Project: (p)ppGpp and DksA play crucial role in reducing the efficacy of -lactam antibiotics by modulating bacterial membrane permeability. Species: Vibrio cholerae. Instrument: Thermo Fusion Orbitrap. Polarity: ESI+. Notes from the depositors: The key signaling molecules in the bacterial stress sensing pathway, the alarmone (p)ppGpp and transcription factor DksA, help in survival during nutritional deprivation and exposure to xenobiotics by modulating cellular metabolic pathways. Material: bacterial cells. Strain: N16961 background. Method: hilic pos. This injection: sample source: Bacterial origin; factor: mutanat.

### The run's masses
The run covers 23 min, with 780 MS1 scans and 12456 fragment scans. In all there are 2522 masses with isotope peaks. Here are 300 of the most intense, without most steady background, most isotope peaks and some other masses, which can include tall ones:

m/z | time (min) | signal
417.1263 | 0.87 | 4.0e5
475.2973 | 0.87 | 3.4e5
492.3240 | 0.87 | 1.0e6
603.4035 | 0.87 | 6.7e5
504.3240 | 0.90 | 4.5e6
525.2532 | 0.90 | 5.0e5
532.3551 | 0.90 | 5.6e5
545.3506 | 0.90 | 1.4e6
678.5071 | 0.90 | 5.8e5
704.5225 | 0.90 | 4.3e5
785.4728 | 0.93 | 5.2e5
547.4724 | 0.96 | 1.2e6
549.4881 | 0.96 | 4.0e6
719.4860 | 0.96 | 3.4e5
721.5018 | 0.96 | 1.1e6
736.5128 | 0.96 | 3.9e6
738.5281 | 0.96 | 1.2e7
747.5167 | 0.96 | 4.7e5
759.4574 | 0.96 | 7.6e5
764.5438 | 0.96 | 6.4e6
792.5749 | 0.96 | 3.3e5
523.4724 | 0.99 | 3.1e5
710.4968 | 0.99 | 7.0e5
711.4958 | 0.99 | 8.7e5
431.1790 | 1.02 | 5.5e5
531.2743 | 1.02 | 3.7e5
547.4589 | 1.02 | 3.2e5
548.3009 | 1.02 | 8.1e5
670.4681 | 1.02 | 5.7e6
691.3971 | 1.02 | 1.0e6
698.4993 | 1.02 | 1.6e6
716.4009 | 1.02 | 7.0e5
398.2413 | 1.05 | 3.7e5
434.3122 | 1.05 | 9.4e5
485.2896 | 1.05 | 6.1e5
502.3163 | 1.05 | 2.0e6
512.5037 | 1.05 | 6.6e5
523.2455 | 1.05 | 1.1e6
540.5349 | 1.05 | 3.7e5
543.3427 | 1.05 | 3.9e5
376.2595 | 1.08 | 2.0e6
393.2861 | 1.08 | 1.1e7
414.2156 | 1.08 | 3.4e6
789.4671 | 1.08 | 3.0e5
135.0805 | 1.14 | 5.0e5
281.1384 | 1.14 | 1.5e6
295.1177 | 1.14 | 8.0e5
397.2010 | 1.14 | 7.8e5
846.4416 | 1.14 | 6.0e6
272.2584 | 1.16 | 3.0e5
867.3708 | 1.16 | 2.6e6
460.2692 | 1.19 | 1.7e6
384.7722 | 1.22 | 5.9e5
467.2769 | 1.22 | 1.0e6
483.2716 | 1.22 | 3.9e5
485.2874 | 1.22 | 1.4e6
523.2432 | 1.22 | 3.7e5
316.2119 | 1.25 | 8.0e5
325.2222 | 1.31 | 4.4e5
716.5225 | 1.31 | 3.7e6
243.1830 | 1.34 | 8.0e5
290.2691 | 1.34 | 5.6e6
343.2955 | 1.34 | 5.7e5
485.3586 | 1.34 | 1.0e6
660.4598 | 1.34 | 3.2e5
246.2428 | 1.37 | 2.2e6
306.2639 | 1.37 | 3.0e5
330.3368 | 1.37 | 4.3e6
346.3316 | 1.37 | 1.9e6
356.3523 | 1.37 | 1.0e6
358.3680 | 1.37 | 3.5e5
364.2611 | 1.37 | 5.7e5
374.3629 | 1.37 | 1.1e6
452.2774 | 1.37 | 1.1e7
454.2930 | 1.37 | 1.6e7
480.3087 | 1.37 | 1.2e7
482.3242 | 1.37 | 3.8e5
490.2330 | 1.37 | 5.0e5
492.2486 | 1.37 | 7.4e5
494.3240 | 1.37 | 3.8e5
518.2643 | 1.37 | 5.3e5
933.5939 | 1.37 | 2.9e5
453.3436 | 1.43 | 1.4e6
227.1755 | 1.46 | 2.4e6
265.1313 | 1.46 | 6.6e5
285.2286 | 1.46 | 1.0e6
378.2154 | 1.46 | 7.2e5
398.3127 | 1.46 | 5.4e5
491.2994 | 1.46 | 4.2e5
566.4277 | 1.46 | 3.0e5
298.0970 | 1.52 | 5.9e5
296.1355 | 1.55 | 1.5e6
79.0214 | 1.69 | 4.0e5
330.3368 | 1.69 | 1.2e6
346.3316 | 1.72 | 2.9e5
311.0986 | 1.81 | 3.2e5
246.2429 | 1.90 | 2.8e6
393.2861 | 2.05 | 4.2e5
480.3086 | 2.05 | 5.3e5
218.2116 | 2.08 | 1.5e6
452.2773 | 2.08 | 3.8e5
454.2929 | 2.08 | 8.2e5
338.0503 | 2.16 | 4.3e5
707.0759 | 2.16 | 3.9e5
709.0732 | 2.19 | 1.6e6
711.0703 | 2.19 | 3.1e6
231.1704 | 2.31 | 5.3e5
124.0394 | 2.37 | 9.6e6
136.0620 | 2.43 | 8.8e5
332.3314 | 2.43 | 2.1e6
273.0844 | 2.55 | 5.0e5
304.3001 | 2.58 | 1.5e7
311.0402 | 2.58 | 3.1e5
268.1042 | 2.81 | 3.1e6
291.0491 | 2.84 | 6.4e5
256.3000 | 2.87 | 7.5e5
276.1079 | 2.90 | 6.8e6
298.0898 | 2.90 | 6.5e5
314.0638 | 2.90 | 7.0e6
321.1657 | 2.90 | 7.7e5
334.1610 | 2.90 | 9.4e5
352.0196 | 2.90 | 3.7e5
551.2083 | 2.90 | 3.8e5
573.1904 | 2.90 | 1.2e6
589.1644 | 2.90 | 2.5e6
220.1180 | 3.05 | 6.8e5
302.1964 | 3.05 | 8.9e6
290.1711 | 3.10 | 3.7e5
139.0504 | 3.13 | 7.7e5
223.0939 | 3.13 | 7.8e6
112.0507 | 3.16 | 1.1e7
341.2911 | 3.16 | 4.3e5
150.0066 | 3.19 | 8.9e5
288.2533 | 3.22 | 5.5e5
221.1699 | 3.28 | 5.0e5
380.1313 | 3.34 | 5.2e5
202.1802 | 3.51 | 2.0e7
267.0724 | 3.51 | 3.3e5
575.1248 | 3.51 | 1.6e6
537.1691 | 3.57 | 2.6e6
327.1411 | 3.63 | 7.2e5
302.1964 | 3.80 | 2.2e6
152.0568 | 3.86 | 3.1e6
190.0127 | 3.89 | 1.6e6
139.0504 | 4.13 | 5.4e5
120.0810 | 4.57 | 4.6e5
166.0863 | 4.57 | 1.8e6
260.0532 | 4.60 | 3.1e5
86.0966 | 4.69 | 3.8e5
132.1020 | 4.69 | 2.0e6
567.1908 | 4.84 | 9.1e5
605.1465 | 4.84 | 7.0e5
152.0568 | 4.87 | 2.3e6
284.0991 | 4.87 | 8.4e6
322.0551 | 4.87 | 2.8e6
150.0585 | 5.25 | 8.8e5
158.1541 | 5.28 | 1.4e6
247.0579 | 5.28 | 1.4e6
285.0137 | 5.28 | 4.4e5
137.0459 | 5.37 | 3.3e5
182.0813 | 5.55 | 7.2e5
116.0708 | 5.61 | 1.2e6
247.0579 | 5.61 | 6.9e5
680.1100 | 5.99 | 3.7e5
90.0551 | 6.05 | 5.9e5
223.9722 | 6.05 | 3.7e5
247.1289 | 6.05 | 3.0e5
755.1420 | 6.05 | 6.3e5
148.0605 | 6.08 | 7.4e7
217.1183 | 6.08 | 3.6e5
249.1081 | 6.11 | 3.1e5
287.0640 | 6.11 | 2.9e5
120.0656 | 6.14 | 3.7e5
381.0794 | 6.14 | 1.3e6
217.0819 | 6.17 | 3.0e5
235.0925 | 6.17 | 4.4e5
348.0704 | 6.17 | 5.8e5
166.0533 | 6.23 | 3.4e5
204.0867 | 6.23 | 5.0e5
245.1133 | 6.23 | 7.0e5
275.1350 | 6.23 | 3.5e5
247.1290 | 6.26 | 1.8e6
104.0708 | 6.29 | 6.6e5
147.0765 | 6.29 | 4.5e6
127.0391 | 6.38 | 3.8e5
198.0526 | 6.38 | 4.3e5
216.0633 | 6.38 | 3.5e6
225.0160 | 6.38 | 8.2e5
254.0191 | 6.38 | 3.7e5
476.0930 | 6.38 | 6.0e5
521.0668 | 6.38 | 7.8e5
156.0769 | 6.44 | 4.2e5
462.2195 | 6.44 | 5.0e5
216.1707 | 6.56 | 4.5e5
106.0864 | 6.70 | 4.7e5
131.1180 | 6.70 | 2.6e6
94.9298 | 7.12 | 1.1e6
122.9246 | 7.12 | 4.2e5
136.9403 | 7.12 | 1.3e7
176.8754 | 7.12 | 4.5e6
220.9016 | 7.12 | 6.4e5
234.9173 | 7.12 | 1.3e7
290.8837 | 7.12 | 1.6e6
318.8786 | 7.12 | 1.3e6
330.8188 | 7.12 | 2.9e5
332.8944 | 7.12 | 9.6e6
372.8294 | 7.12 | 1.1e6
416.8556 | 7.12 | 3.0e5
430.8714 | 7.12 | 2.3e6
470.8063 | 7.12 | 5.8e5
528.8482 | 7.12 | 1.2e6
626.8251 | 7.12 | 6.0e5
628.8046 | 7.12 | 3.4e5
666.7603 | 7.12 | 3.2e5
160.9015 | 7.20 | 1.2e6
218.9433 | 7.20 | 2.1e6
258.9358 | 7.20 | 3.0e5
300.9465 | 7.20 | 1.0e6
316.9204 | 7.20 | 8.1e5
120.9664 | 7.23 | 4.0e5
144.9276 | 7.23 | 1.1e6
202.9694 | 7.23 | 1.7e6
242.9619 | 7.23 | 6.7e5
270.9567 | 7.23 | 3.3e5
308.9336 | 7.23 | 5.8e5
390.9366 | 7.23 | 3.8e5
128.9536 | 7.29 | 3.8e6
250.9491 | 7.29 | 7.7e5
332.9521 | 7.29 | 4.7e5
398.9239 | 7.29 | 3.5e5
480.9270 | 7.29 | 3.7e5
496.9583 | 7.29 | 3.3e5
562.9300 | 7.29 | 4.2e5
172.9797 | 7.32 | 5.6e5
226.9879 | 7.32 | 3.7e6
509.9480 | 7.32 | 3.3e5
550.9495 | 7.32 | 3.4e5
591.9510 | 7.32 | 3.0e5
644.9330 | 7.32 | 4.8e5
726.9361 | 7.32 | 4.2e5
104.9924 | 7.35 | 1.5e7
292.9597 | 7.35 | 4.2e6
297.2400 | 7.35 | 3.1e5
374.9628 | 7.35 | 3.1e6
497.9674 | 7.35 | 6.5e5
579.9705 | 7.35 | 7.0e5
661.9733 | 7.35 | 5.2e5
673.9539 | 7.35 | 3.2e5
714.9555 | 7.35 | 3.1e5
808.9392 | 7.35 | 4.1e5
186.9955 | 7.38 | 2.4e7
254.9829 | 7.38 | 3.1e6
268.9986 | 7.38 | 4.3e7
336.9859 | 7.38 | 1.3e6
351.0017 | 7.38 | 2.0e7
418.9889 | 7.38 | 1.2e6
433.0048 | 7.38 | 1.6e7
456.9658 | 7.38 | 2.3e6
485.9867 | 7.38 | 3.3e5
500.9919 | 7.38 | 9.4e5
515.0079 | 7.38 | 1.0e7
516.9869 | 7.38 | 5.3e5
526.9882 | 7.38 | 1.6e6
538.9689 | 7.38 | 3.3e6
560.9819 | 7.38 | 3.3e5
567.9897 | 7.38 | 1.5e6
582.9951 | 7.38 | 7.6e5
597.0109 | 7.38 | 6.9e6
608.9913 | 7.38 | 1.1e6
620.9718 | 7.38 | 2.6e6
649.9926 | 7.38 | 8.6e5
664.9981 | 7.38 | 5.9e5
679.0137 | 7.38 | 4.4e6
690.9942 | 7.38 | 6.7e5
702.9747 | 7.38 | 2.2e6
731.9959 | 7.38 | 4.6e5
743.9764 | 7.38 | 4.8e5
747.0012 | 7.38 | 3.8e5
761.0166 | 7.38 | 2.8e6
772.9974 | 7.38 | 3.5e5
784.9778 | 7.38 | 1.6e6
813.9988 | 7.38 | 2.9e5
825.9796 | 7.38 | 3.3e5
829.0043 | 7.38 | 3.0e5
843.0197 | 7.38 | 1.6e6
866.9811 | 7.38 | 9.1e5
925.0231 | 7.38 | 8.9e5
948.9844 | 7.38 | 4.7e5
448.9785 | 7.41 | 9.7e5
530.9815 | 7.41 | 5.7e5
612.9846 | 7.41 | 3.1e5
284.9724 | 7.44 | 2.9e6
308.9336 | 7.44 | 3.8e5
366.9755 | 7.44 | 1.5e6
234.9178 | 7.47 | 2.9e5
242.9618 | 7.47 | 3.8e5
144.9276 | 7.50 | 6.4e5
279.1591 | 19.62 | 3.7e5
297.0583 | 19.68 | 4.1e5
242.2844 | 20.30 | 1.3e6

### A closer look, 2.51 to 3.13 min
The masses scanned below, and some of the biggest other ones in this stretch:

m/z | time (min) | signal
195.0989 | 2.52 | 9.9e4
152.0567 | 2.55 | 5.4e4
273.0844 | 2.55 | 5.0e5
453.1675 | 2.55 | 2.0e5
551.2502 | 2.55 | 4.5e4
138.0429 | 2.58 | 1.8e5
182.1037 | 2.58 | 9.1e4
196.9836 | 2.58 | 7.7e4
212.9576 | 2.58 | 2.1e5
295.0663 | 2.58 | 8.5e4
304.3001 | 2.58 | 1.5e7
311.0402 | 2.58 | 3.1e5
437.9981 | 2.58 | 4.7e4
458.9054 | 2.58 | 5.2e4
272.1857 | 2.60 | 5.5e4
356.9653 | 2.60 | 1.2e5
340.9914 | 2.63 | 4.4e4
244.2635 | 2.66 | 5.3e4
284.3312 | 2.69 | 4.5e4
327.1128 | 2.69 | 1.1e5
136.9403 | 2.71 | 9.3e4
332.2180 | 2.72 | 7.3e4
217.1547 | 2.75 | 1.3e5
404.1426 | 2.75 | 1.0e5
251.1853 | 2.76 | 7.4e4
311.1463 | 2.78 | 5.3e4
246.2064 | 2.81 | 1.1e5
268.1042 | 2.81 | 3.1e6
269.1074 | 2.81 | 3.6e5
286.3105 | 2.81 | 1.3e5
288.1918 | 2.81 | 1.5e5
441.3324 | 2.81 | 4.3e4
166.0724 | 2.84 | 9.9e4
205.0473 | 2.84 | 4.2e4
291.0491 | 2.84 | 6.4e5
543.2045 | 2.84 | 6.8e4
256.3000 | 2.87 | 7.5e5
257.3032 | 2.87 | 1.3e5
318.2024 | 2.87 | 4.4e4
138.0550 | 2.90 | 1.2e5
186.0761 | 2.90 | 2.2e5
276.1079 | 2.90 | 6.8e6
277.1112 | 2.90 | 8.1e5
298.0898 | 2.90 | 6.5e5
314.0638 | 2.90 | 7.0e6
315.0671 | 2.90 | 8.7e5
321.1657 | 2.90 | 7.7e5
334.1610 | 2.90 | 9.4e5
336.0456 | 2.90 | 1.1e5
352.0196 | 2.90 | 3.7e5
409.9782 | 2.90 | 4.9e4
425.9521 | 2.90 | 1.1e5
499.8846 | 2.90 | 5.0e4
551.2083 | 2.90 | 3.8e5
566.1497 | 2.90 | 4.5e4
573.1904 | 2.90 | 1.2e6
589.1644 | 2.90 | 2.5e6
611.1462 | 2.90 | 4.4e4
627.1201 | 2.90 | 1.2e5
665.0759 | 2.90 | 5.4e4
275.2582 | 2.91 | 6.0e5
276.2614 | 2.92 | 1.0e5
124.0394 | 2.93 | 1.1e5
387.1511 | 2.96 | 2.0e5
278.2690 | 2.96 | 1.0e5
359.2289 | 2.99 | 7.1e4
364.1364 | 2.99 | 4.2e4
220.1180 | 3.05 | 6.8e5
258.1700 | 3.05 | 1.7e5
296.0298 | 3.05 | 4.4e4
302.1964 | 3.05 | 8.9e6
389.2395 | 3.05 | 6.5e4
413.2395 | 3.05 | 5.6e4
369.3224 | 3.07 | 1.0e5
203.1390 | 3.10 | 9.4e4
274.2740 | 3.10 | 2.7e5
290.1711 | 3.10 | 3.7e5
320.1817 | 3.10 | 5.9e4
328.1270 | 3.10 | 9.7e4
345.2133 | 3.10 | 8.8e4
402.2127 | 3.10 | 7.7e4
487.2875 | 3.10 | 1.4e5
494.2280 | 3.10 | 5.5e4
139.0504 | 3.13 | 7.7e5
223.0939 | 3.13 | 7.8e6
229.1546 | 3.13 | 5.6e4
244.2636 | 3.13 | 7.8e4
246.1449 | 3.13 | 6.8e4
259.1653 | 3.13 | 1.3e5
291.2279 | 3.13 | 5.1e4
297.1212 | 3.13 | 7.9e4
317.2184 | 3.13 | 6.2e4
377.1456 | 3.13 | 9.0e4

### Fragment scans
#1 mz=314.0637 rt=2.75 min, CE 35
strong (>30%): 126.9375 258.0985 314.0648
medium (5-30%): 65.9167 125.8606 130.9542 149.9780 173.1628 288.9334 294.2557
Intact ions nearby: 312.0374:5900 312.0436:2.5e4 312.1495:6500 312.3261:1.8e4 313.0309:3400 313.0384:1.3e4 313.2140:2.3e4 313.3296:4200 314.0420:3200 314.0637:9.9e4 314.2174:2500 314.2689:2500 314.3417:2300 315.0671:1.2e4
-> Composition C11H17KNO7+; not identified further. This ion alone may not settle the call. Some main peaks are unassigned, so the spectrum may be mixed.

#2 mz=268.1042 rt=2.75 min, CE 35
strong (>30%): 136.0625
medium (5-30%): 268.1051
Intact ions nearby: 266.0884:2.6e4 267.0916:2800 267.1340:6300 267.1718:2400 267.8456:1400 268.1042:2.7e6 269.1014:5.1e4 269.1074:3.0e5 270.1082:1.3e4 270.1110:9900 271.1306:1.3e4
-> Likely Adenosine, Nc1ncnc2c1ncn2C1OC(CO)C(O)C1O (C10H13N5O4, [M+H]+). A better scan would help confirm this.
Assigned peaks: 136.0625 C5H6N5+ protonated adenine | 268.1051 C10H14N5O4+ (precursor)
Ranked candidates for C10H13N5O4 [M+H]+: Adenosine, Nc1ncnc2c1ncn2C1OC(CO)C(O)C1O, p=73% | other, p=27%

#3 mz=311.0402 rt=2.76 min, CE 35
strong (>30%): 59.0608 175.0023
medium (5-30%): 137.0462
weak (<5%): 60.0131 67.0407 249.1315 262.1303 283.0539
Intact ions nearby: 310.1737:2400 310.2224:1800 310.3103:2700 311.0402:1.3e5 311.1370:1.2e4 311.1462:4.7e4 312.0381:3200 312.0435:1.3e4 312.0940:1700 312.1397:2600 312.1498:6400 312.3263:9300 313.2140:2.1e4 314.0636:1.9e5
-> Composition C10H8KN8O2+; not identified further. This ion alone may not settle the call.

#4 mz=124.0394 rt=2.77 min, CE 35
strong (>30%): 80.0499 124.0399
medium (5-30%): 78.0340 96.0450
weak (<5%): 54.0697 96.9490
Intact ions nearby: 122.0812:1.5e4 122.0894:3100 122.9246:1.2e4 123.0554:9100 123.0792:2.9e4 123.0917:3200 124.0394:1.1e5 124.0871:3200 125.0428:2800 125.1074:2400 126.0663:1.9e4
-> [M+H]+ of C6H5NO2; best candidate, uncertain: nicotinic acid, O=C(O)c1cccnc1.
Assigned peaks: 78.0340 C5H4N+ loss of CH2O2 | 80.0499 C5H6N+ loss of CO2 | 96.0450 C5H6NO+ loss of CO | 124.0399 C6H6NO2+ (precursor)
Ranked candidates for C6H5NO2 [M+H]+: nicotinic acid, O=C(O)c1cccnc1, p=51% | Isonicotinic acid, O=C(O)c1ccncc1, p=17% | other, p=32%

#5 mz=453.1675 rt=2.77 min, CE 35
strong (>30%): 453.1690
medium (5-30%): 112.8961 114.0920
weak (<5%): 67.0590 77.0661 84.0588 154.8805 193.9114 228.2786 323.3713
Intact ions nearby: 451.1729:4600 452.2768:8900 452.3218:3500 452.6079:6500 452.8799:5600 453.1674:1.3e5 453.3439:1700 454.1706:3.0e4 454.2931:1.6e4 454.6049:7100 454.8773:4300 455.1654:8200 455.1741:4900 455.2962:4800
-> Tentative composition C24H30KO6+. This ion alone may not settle the call.

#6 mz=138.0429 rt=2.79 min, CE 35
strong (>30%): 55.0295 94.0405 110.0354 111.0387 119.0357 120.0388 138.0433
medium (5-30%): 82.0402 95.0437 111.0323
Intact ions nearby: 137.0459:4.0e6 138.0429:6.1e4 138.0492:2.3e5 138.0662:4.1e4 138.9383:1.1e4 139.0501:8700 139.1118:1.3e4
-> No confident match or formula. The spectrum may be mixed.

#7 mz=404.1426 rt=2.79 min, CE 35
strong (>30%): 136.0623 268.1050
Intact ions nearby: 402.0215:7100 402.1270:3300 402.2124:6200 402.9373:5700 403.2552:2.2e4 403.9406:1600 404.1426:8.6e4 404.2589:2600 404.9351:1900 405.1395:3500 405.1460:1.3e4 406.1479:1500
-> No confident match or formula.

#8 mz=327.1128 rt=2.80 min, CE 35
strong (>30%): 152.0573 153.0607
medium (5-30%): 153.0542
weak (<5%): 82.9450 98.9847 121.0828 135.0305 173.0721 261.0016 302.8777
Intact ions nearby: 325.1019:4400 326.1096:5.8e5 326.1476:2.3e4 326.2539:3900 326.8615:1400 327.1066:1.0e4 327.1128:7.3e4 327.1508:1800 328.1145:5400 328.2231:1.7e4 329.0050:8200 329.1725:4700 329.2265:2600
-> Tentative composition C12H16N5O6+. The selected precursor is its M+1 isotope peak.

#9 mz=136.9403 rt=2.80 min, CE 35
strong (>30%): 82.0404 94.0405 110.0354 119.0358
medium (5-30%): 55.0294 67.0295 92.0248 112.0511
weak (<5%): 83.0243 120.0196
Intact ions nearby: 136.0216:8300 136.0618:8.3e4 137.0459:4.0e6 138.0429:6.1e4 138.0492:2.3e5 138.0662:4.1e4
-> No confident match or formula. The spectrum may be mixed.

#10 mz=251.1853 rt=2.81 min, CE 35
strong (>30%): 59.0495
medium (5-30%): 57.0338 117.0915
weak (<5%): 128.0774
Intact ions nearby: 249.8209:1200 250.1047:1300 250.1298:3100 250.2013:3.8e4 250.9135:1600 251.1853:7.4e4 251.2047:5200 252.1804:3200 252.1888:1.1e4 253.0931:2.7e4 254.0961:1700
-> Tentatively Tetrapropylene glycol, CC(O)COC(C)COC(C)COC(C)CO or a related isomer (C12H26O5, [M+H]+). Likely class: Organooxygen compounds.
Assigned peaks: 57.0338 C3H5O+ | 59.0495 C3H7O+ loss of C9H20O4 | 117.0915 C6H13O2+ loss of C6H14O3
Ranked candidates for C12H26O5 [M+H]+: Tetrapropylene glycol, CC(O)COC(C)COC(C)COC(C)CO, p=39% | CC(O)COCC(C)OC(C)COCC(C)O, p=7% | 1-[2-[2-(2-hydroxypropoxy)propoxy]propoxy]propan-2-ol, CC(O)COCC(C)OCC(C)OCC(C)O, p=6% | 3-[3-[3-(3-hydroxypropoxy)propoxy]propoxy]propan-1-ol, OCCCOCCCOCCCOCCCO, p=4% | other, p=44%

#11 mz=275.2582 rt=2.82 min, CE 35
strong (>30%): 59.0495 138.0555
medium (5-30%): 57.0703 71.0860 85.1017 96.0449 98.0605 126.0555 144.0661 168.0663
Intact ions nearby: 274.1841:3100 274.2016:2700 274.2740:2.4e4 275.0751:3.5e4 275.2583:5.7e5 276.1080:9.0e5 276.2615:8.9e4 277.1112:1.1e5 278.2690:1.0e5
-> Ion C16H35O3+, likely [M+H]+ of C16H34O3; structure open. Some main peaks are unassigned, so the spectrum may be mixed.

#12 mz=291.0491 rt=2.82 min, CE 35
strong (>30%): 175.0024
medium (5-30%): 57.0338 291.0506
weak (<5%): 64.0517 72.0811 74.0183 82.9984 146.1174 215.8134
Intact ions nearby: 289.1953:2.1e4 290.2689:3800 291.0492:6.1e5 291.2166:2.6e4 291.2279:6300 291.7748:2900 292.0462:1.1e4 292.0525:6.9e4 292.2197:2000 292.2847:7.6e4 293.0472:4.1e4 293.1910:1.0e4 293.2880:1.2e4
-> Formula candidates: C8H12N4O6P+ 0.64. Top candidate: [M+H]+ of C8H11N4O6P.

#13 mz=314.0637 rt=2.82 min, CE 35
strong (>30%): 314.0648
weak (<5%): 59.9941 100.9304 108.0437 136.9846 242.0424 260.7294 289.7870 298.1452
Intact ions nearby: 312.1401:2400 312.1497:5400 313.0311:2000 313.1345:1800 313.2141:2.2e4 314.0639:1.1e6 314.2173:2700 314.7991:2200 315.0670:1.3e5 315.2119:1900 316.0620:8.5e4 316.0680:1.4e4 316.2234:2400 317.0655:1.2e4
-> Composition C11H17KNO7+; not identified further. This ion alone may not settle the call.

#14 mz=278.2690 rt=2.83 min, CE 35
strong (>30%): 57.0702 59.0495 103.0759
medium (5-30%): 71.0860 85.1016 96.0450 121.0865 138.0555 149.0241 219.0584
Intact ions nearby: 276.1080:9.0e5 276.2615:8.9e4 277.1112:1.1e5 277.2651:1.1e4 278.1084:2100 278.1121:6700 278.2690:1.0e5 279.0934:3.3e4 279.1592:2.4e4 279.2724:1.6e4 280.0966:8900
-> Tentatively 1-[2-(2-methoxyethoxy)ethoxy]decane, CCCCCCCCCCOCCOCCOC or a related isomer (C15H32O3, [M+NH4]+).
Assigned peaks: 57.0702 C4H9+ | 59.0495 C3H7O+ | 71.0860 C5H11+ | 85.1016 C6H13+ | 103.0759 C5H11O2+ | 121.0865 C5H13O3+ loss of C10H23N

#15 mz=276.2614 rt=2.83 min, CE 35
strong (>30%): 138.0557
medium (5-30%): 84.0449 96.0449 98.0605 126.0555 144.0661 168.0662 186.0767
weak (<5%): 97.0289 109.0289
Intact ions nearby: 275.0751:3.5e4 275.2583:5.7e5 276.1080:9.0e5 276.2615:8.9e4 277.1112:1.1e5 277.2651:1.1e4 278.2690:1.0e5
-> Tentative composition C16H35O3+. The selected precursor is its M+1 isotope peak. The spectrum may be mixed.

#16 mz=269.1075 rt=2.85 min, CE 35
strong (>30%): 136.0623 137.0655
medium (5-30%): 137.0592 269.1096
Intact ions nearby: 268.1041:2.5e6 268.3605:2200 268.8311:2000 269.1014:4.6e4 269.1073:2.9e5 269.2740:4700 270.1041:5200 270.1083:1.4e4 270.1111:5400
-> Composition C10H14N5O4+; not identified further. The selected precursor is its M+1 isotope peak.

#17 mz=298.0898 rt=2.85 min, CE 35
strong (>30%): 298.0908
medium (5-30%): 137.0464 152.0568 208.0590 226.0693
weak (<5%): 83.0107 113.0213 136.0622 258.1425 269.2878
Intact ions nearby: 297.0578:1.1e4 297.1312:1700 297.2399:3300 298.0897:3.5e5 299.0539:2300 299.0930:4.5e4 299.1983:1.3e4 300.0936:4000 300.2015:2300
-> Appears at about the same time as scan 1, and together they fit one molecule, C11H17NO7, as [M+K]+ there and [M+Na]+ here. The ion is then C11H17NNaO7+.
Assigned peaks: 83.0107 C2H4NaO2+ | 113.0213 C3H6NaO3+ loss of C8H11NO4 | 152.0568 C4H10NO5+ loss of C7H7NaO2 | 208.0590 C8H11NNaO4+ loss of C3H6O3 | 226.0693 C8H13NNaO5+ loss of C3H4O2 | 298.0908 C11H17NNaO7+ (precursor)
Ranked candidates for C11H17NO7 [M+Na]+: CC(O)=NC1C2OCC(O2)C(O)C1OC(C)C(=O)O, p=34% | CC(=O)NC1C2COC(O2)C(O)C1OC(C)C(=O)O, p=4% | other, p=62%

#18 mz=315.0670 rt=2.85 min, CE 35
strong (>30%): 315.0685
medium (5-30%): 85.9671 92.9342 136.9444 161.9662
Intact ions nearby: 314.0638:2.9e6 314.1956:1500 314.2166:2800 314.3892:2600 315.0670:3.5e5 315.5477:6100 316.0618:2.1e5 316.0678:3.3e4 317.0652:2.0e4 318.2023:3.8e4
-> Reads as inorganic or metal-containing ion.

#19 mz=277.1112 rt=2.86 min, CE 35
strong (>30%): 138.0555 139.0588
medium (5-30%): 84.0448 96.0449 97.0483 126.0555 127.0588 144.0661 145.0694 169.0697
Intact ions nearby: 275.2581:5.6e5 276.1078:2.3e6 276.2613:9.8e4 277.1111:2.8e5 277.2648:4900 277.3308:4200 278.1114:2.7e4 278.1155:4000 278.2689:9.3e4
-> Composition C11H18NO7+; not identified further. The selected precursor is its M+1 isotope peak.

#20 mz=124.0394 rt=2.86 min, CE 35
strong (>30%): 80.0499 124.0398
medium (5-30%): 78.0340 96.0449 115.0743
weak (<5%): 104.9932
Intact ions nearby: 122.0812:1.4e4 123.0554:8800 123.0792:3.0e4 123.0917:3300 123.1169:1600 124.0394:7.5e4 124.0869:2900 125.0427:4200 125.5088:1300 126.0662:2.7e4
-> [M+H]+ of C6H5NO2; best candidate, uncertain: nicotinic acid, O=C(O)c1cccnc1. Likely class: Pyridines and derivatives.
Assigned peaks: 78.0340 C5H4N+ loss of CH2O2 | 80.0499 C5H6N+ loss of CO2 | 96.0449 C5H6NO+ loss of CO | 124.0398 C6H6NO2+ (precursor)
Ranked candidates for C6H5NO2 [M+H]+: nicotinic acid, O=C(O)c1cccnc1, p=51% | Isonicotinic acid, O=C(O)c1ccncc1, p=17% | other, p=32%

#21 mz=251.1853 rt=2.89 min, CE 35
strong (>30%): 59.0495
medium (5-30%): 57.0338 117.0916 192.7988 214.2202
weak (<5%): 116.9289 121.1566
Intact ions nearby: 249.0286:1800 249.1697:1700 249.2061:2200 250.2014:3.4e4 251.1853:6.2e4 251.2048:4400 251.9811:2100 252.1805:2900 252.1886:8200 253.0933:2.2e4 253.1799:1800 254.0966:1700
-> Tentatively Tetrapropylene glycol, CC(O)COC(C)COC(C)COC(C)CO or a related isomer (C12H26O5, [M+H]+). Likely class: Organooxygen compounds.
Assigned peaks: 57.0338 C3H5O+ | 59.0495 C3H7O+ loss of C9H20O4 | 117.0916 C6H13O2+ loss of C6H14O3
Ranked candidates for C12H26O5 [M+H]+: Tetrapropylene glycol, CC(O)COC(C)COC(C)COC(C)CO, p=38% | CC(O)COCC(C)OC(C)COCC(C)O, p=7% | 1-[2-[2-(2-hydroxypropoxy)propoxy]propoxy]propan-2-ol, CC(O)COCC(C)OCC(C)OCC(C)O, p=6% | 3-[3-[3-(3-hydroxypropoxy)propoxy]propoxy]propan-1-ol, OCCCOCCCOCCCOCCCO, p=4% | other, p=45%

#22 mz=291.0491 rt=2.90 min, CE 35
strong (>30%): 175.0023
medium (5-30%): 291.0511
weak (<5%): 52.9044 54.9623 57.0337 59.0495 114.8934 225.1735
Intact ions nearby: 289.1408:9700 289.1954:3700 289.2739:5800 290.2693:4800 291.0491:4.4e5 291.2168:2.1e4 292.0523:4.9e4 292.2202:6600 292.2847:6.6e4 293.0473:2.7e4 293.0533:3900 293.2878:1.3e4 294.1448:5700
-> Formula candidates: C8H12N4O6P+ 0.38.

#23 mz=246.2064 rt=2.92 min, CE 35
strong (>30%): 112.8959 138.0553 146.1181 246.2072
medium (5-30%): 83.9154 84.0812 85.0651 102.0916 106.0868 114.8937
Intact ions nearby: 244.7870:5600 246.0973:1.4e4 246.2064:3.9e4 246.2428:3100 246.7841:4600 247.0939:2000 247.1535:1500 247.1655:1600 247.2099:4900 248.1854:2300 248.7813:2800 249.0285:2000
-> Ion C13H28NO3+, likely [M+H]+ of C13H27NO3; structure open.
Assigned peaks: 84.0812 C5H10N+ loss of C8H18O3 | 85.0651 C5H9O+ loss of C8H19NO2 | 102.0916 C5H12NO+ loss of C8H16O2 | 106.0868 C4H12NO2+ loss of C9H16O | 146.1181 C7H16NO2+ loss of C6H12O | 246.2072 C13H28NO3+ (precursor)
Ranked candidates for C13H27NO3 [M+H]+: CC1(C)CC(O)CC(C)(C)N1CCOCCO (in silico), p=14% | CC1(C)CC(OCCO)CC(C)(C)N1CCO, p=6% | CC1(C)CC(O)CC(C)(C)N1C(C)(O)CCO, p=4% | other, p=76%

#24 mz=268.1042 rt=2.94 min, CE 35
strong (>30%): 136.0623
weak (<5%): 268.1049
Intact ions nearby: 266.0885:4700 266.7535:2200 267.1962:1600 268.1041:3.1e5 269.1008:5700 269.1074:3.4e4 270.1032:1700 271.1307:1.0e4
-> Composition C10H14N5O4+; not identified further. A better scan would help confirm this.
Assigned peaks: 136.0623 C5H6N5+ loss of C5H8O4 | 268.1049 C10H14N5O4+ (precursor)
Ranked candidates for C10H13N5O4 [M+H]+: Adenosine, Nc1ncnc2c1ncn2C1OC(CO)C(O)C1O, p=31% | 2-(hydroxymethyl)-5-(2-imino-1H-purin-9-yl)oxolane-3,4-diol, N=c1nc2c(c[nH]1)ncn2C1OC(CO)C(O)C1O, p=6% | other, p=63%

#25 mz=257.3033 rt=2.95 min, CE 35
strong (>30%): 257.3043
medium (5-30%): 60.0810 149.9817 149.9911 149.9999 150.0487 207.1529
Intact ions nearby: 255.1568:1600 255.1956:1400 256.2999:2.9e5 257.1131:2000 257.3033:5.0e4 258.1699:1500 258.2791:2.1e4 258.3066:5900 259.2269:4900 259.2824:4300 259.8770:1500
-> Tentative composition C17H38N+. The selected precursor is its M+1 isotope peak.

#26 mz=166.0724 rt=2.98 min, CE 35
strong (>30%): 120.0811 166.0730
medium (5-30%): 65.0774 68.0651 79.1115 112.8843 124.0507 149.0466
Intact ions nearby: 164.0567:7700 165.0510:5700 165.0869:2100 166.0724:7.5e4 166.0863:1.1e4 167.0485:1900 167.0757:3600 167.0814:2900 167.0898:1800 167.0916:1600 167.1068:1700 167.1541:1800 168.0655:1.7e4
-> Composition C6H8N5O+; not identified further. A better scan would help confirm this.

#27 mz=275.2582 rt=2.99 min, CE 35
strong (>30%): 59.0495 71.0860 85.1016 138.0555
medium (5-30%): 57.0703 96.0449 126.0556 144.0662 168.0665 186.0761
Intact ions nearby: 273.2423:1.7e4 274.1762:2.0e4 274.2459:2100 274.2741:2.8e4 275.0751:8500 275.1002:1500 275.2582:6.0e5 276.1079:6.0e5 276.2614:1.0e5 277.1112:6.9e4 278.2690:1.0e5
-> Ion C16H35O3+, likely [M+H]+ of C16H34O3; structure open.
Assigned peaks: 57.0703 C4H9+ | 59.0495 C3H7O+ | 71.0860 C5H11+ | 85.1016 C6H13+ loss of C10H22O3
Ranked candidates for C16H34O3 [M+H]+: 1-(1-decoxypropan-2-yloxy)propan-2-ol, CCCCCCCCCCOCC(C)OCC(C)O, p=34% | 2-(2-decoxypropoxy)propan-1-ol, CCCCCCCCCCOC(C)COC(C)CO, p=6% | other, p=60%

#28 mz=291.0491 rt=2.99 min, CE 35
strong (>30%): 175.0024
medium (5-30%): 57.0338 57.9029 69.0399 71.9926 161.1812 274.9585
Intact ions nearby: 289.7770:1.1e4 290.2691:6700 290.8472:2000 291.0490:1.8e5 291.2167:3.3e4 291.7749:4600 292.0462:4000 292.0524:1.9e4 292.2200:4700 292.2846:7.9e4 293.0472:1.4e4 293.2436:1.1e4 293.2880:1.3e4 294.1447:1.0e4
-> Tentative composition C10H12KN4O4+.
Assigned peaks: 57.0338 C3H5O+
Ranked candidates for C10H12N4O4 [M+K]+: Deoxyinosine, O=c1[nH]cnc2c1ncn2C1CC(O)C(CO)O1, p=19% | other, p=81%

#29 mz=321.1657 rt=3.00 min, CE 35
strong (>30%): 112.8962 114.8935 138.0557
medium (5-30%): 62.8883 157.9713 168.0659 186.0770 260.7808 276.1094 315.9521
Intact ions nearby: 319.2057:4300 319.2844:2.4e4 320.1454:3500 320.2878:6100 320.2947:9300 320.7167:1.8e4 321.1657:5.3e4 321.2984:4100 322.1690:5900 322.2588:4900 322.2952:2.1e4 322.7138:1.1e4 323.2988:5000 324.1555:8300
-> Precursor loses C2H7N to 276.1094.

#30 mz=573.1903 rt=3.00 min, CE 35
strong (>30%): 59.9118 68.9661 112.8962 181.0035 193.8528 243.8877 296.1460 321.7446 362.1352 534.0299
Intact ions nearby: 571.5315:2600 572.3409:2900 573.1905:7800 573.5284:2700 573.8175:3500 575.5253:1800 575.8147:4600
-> This mass peaks at the same time as that of scan 1, and together they fit one molecule, C11H17NO7, as [M+K]+ there and [2M+Na]+ here. The ion is then C22H34N2NaO14+.

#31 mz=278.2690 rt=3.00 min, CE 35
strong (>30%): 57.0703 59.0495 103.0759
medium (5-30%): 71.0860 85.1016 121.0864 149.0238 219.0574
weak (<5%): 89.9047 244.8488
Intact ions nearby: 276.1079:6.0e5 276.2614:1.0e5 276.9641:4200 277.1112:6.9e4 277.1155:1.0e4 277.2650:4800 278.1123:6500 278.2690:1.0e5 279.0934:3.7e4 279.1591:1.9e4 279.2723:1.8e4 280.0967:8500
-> Tentatively 1-[2-(2-methoxyethoxy)ethoxy]decane, CCCCCCCCCCOCCOCCOC or a related isomer (C15H32O3, [M+NH4]+). Likely class: Organooxygen compounds.
Assigned peaks: 57.0703 C4H9+ | 59.0495 C3H7O+ | 71.0860 C5H11+ | 85.1016 C6H13+ | 103.0759 C5H11O2+ | 121.0864 C5H13O3+ loss of C10H23N

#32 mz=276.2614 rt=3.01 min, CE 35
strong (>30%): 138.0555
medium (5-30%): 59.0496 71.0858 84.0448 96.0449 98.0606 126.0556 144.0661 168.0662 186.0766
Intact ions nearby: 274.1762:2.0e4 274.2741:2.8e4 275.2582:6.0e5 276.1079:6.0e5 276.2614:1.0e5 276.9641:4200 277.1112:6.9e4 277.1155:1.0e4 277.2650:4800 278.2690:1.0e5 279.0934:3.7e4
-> Composition C16H35O3+; not identified further. The selected precursor is its M+1 isotope peak. The spectrum may be mixed.

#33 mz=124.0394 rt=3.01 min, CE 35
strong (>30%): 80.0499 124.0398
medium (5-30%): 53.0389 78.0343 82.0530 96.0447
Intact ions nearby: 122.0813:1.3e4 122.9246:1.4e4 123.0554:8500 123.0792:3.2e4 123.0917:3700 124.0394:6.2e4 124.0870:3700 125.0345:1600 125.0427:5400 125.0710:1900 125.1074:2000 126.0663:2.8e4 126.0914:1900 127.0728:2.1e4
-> [M+H]+ of C6H5NO2; best candidate, uncertain: nicotinic acid, O=C(O)c1cccnc1.
Assigned peaks: 53.0389 C4H5+ loss of C2HNO2 | 78.0343 C5H4N+ loss of CH2O2 | 80.0499 C5H6N+ loss of CO2 | 96.0447 C5H6NO+ loss of CO | 124.0398 C6H6NO2+ (precursor)
Ranked candidates for C6H5NO2 [M+H]+: nicotinic acid, O=C(O)c1cccnc1, p=63% | Isonicotinic acid, O=C(O)c1ccncc1, p=4% | other, p=33%

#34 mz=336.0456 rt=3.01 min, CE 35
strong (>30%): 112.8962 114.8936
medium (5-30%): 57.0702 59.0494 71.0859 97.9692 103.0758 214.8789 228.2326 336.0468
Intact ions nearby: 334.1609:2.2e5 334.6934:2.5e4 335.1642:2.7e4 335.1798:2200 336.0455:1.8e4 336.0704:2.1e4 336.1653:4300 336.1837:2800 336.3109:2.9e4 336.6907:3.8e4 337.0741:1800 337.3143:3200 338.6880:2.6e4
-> Tentative composition C11H16KNNaO7+. This ion alone may not settle the call. Some main peaks are unassigned, so the spectrum may be mixed. The spectrum may be mixed.

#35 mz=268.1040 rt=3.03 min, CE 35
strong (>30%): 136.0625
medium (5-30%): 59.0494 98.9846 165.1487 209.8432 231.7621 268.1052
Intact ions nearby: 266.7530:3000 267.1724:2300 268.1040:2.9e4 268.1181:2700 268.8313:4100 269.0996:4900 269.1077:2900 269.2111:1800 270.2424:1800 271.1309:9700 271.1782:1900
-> Tentative composition C10H14N5O4+.
Assigned peaks: 59.0494 C3H7O+ | 136.0625 C5H6N5+ loss of C5H8O4 | 268.1052 C10H14N5O4+ (precursor)
Ranked candidates for C10H13N5O4 [M+H]+: 2-(hydroxymethyl)-5-(2-imino-1H-purin-9-yl)oxolane-3,4-diol, N=c1nc2c(c[nH]1)ncn2C1OC(CO)C(O)C1O, p=13% | Adenosine, Nc1ncnc2c1ncn2C1OC(CO)C(O)C1O, p=6% | 2-(6-aminopurin-9-yl)-5-methoxyoxolane-3,4-diol, COC1OC(n2cnc3c(N)ncnc32)C(O)C1O, p=3% | other, p=78%

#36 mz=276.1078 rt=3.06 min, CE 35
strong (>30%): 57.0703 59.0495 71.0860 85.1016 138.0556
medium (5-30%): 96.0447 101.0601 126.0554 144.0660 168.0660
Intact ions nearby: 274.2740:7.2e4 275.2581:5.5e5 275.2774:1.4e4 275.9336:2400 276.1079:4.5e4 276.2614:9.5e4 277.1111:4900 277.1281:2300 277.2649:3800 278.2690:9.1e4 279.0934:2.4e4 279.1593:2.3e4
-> This mass peaks at the same time as that of scan 1, and together they fit one molecule, C11H17NO7, as [M+K]+ there and [M+H]+ here. So this ion is probably C11H18NO7+.
Assigned peaks: 57.0703 C4H9+ | 59.0495 C3H7O+ | 71.0860 C5H11+ | 85.1016 C6H13+ loss of C5H5NO7 | 96.0447 C5H6NO+ loss of C6H12O6 | 101.0601 C5H9O2+ loss of C6H9NO5 | 126.0554 C6H8NO2+ loss of C5H10O5 | 138.0556 C7H8NO2+ loss of C4H10O5 | 144.0660 C6H10NO3+ loss of C5H8O4 | 168.0660 C8H10NO3+ loss of C3H8O4
Ranked candidates: CC(O)=NC1C2OCC(O2)C(O)C1OC(C)C(=O)O as [M+H]+, p=24% | N-Acetylmuramic Acid, CC(=O)NC1C(O)OC(CO)C(O)C1OC(C)C(=O)O as [M+H-H2O]+, p=21% | C=CC(=O)N(C(C)=O)C1C(O)OC(CO)C(O)C1O as [M+H]+, p=4% | other, p=51%

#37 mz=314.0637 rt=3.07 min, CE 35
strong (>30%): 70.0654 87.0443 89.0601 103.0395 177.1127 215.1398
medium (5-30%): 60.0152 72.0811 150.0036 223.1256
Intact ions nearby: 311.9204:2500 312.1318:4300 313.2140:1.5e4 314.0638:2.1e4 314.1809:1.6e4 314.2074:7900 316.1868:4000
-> Tentative composition C11H17KNO7+. This ion alone may not settle the call. The spectrum may be mixed.
Assigned peaks: 70.0654 C4H8N+ | 72.0811 C4H10N+ | 87.0443 C4H7O2+ | 89.0601 C4H9O2+ | 103.0395 C4H7O3+ | 150.0036 C3H4NO6+ loss of C8H13KO | 177.1127 C8H17O4+ loss of C3KNO3

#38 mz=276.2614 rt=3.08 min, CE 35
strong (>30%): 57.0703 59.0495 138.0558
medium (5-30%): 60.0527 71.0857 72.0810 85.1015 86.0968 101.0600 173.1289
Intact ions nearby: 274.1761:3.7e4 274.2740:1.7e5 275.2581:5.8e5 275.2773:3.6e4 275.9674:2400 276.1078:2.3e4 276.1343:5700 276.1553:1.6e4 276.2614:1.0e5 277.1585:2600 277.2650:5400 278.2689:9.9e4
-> Unassigned.

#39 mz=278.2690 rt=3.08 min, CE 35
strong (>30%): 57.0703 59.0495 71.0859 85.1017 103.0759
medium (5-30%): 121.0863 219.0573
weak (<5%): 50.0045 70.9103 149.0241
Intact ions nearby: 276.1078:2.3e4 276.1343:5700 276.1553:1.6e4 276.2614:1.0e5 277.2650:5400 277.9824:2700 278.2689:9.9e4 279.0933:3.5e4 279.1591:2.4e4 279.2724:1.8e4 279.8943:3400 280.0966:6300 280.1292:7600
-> Tentatively 1-[2-(2-methoxyethoxy)ethoxy]decane, CCCCCCCCCCOCCOCCOC or a related isomer (C15H32O3, [M+NH4]+). Likely class: Organooxygen compounds.
Assigned peaks: 57.0703 C4H9+ | 59.0495 C3H7O+ | 71.0859 C5H11+ | 85.1017 C6H13+ | 103.0759 C5H11O2+ | 121.0863 C5H13O3+ loss of C10H23N

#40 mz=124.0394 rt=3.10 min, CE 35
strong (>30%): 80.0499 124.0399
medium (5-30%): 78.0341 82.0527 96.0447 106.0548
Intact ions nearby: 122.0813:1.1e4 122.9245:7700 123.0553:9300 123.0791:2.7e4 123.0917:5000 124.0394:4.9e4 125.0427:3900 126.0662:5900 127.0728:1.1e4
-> [M+H]+ of C6H5NO2; best candidate, uncertain: nicotinic acid, O=C(O)c1cccnc1. Likely class: Pyridines and derivatives.
Assigned peaks: 78.0341 C5H4N+ loss of CH2O2 | 80.0499 C5H6N+ loss of CO2 | 96.0447 C5H6NO+ loss of CO | 124.0399 C6H6NO2+ (precursor)
Ranked candidates for C6H5NO2 [M+H]+: nicotinic acid, O=C(O)c1cccnc1, p=58% | Isonicotinic acid, O=C(O)c1ccncc1, p=17% | other, p=25%

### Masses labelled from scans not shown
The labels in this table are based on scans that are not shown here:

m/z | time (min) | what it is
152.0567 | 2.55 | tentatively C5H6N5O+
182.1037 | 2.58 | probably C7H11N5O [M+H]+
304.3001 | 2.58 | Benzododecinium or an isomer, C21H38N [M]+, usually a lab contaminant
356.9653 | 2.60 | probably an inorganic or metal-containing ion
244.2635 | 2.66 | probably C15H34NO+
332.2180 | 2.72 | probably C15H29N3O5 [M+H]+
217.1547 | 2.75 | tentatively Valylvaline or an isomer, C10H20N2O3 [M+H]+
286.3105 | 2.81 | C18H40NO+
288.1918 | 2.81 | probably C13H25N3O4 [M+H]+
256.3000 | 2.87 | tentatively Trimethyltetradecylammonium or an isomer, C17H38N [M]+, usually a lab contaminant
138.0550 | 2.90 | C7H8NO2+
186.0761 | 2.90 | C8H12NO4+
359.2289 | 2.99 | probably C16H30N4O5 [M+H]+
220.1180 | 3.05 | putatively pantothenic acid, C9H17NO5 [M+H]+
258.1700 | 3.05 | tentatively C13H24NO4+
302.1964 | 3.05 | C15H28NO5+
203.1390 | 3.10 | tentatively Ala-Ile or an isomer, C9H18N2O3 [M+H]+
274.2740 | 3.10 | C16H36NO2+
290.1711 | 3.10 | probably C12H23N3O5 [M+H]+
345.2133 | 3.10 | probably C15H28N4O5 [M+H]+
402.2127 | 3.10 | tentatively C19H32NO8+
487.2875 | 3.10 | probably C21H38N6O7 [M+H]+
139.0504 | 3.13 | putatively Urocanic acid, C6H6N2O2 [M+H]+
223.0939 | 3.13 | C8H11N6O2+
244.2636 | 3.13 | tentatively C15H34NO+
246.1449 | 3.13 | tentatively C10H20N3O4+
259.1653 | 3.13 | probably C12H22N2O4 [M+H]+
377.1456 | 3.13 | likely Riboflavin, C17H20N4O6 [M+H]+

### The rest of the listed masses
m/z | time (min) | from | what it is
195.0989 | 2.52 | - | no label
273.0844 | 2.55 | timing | probably [M+H]+ of the molecule that gives 311.0402 (C10H8N8O2)
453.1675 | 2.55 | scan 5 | tentatively C24H30KO6+
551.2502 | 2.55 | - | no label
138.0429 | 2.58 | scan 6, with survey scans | probably an isotope peak of 137.0459
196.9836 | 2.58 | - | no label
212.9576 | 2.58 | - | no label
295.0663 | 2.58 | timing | probably [M+Na]+ of the molecule that gives 311.0402 (C10H8N8O2)
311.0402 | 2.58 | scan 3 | probably C10H8KN8O2+, which with 273.0844 and 295.0663 fits [M+K]+ of C10H8N8O2
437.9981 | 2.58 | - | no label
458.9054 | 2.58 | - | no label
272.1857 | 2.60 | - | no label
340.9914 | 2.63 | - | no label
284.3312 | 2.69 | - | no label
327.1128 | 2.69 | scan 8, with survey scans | probably an isotope peak of 326.1096
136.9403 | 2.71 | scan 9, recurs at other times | no label (perhaps background, or a peak's tail)
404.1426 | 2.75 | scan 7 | no label
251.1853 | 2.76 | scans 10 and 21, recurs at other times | tentatively Tetrapropylene glycol or an isomer, C12H26O5 [M+H]+, usually a lab contaminant (perhaps background, or a peak's tail)
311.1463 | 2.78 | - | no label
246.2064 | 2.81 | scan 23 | probably C13H27NO3 [M+H]+
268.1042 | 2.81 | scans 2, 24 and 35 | likely Adenosine, C10H13N5O4 [M+H]+
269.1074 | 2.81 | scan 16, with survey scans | probably an isotope peak of 268.1042
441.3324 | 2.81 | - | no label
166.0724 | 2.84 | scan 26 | probably C6H8N5O+
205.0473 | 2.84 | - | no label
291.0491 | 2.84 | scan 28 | tentatively C10H12KN4O4+
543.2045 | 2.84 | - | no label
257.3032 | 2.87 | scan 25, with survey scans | probably an isotope peak of 256.3000
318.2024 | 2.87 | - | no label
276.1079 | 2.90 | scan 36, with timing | probably [M+H]+ of the molecule that gives 314.0638 (C11H17NO7)
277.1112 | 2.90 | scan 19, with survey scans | probably an isotope peak of 276.1079
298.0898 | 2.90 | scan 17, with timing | probably [M+Na]+ of the molecule that gives 314.0638 (C11H17NO7)
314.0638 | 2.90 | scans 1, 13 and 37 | probably C11H17KNO7+ (the spectrum may be mixed), which with 276.1079, 298.0898, 551.2083, 573.1904 and 589.1644 fits [M+K]+ of C11H17NO7
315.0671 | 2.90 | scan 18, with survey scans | probably an isotope peak of 314.0638
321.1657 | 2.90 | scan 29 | no label
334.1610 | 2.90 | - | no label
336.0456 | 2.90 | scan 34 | tentatively C11H16KNNaO7+ (the spectrum may be mixed)
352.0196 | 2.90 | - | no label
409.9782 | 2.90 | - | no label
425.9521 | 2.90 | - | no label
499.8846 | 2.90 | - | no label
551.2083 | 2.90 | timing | probably [2M+H]+ of the molecule that gives 314.0638 (C11H17NO7)
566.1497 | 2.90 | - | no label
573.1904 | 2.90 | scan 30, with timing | probably [2M+Na]+ of the molecule that gives 314.0638 (C11H17NO7)
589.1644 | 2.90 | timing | probably [2M+K]+ of the molecule that gives 314.0638 (C11H17NO7)
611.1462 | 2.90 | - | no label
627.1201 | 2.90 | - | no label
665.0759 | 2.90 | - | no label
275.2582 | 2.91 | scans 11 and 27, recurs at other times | probably C16H34O3 [M+H]+ (the spectrum may be mixed) (perhaps background, or a peak's tail)
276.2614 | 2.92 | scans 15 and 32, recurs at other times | perhaps an isotope peak of C16H35O3+ (perhaps background, or a peak's tail)
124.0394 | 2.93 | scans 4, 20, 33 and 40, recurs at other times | tentatively nicotinic acid, C6H5NO2 [M+H]+ (perhaps background, or a peak's tail)
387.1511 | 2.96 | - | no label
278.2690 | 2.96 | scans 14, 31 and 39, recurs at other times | tentatively 1-[2-(2-methoxyethoxy)ethoxy]decane or an isomer, C15H32O3 [M+NH4]+, usually a lab contaminant (perhaps background, or a peak's tail)
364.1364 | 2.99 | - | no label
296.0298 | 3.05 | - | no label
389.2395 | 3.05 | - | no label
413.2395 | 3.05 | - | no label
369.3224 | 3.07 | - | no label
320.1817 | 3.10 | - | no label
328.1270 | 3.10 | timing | probably [M+K]+ of the molecule that gives 290.1711 (C12H23N3O5)
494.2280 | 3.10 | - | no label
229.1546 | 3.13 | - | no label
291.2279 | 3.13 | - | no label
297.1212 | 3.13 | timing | probably [M+K]+ of the molecule that gives 259.1653 (C12H22N2O4)
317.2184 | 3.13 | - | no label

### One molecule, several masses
- At 2.58 min, 3 masses probably come from one molecule, C10H8N8O2: 311.0402 [M+K]+, 273.0844 [M+H]+ and 295.0663 [M+Na]+.
- At 2.90 min, 6 masses probably come from one molecule, C11H17NO7: 314.0638 [M+K]+, 276.1079 [M+H]+, 298.0898 [M+Na]+, 551.2083 [2M+H]+, 573.1904 [2M+Na]+ and 589.1644 [2M+K]+.
- At 3.10 min, 2 masses probably come from one molecule, C12H23N3O5: 290.1711 [M+H]+ and 328.1270 [M+K]+.
- At 3.13 min, 2 masses probably come from one molecule, C12H22N2O4: 259.1653 [M+H]+ and 297.1212 [M+K]+.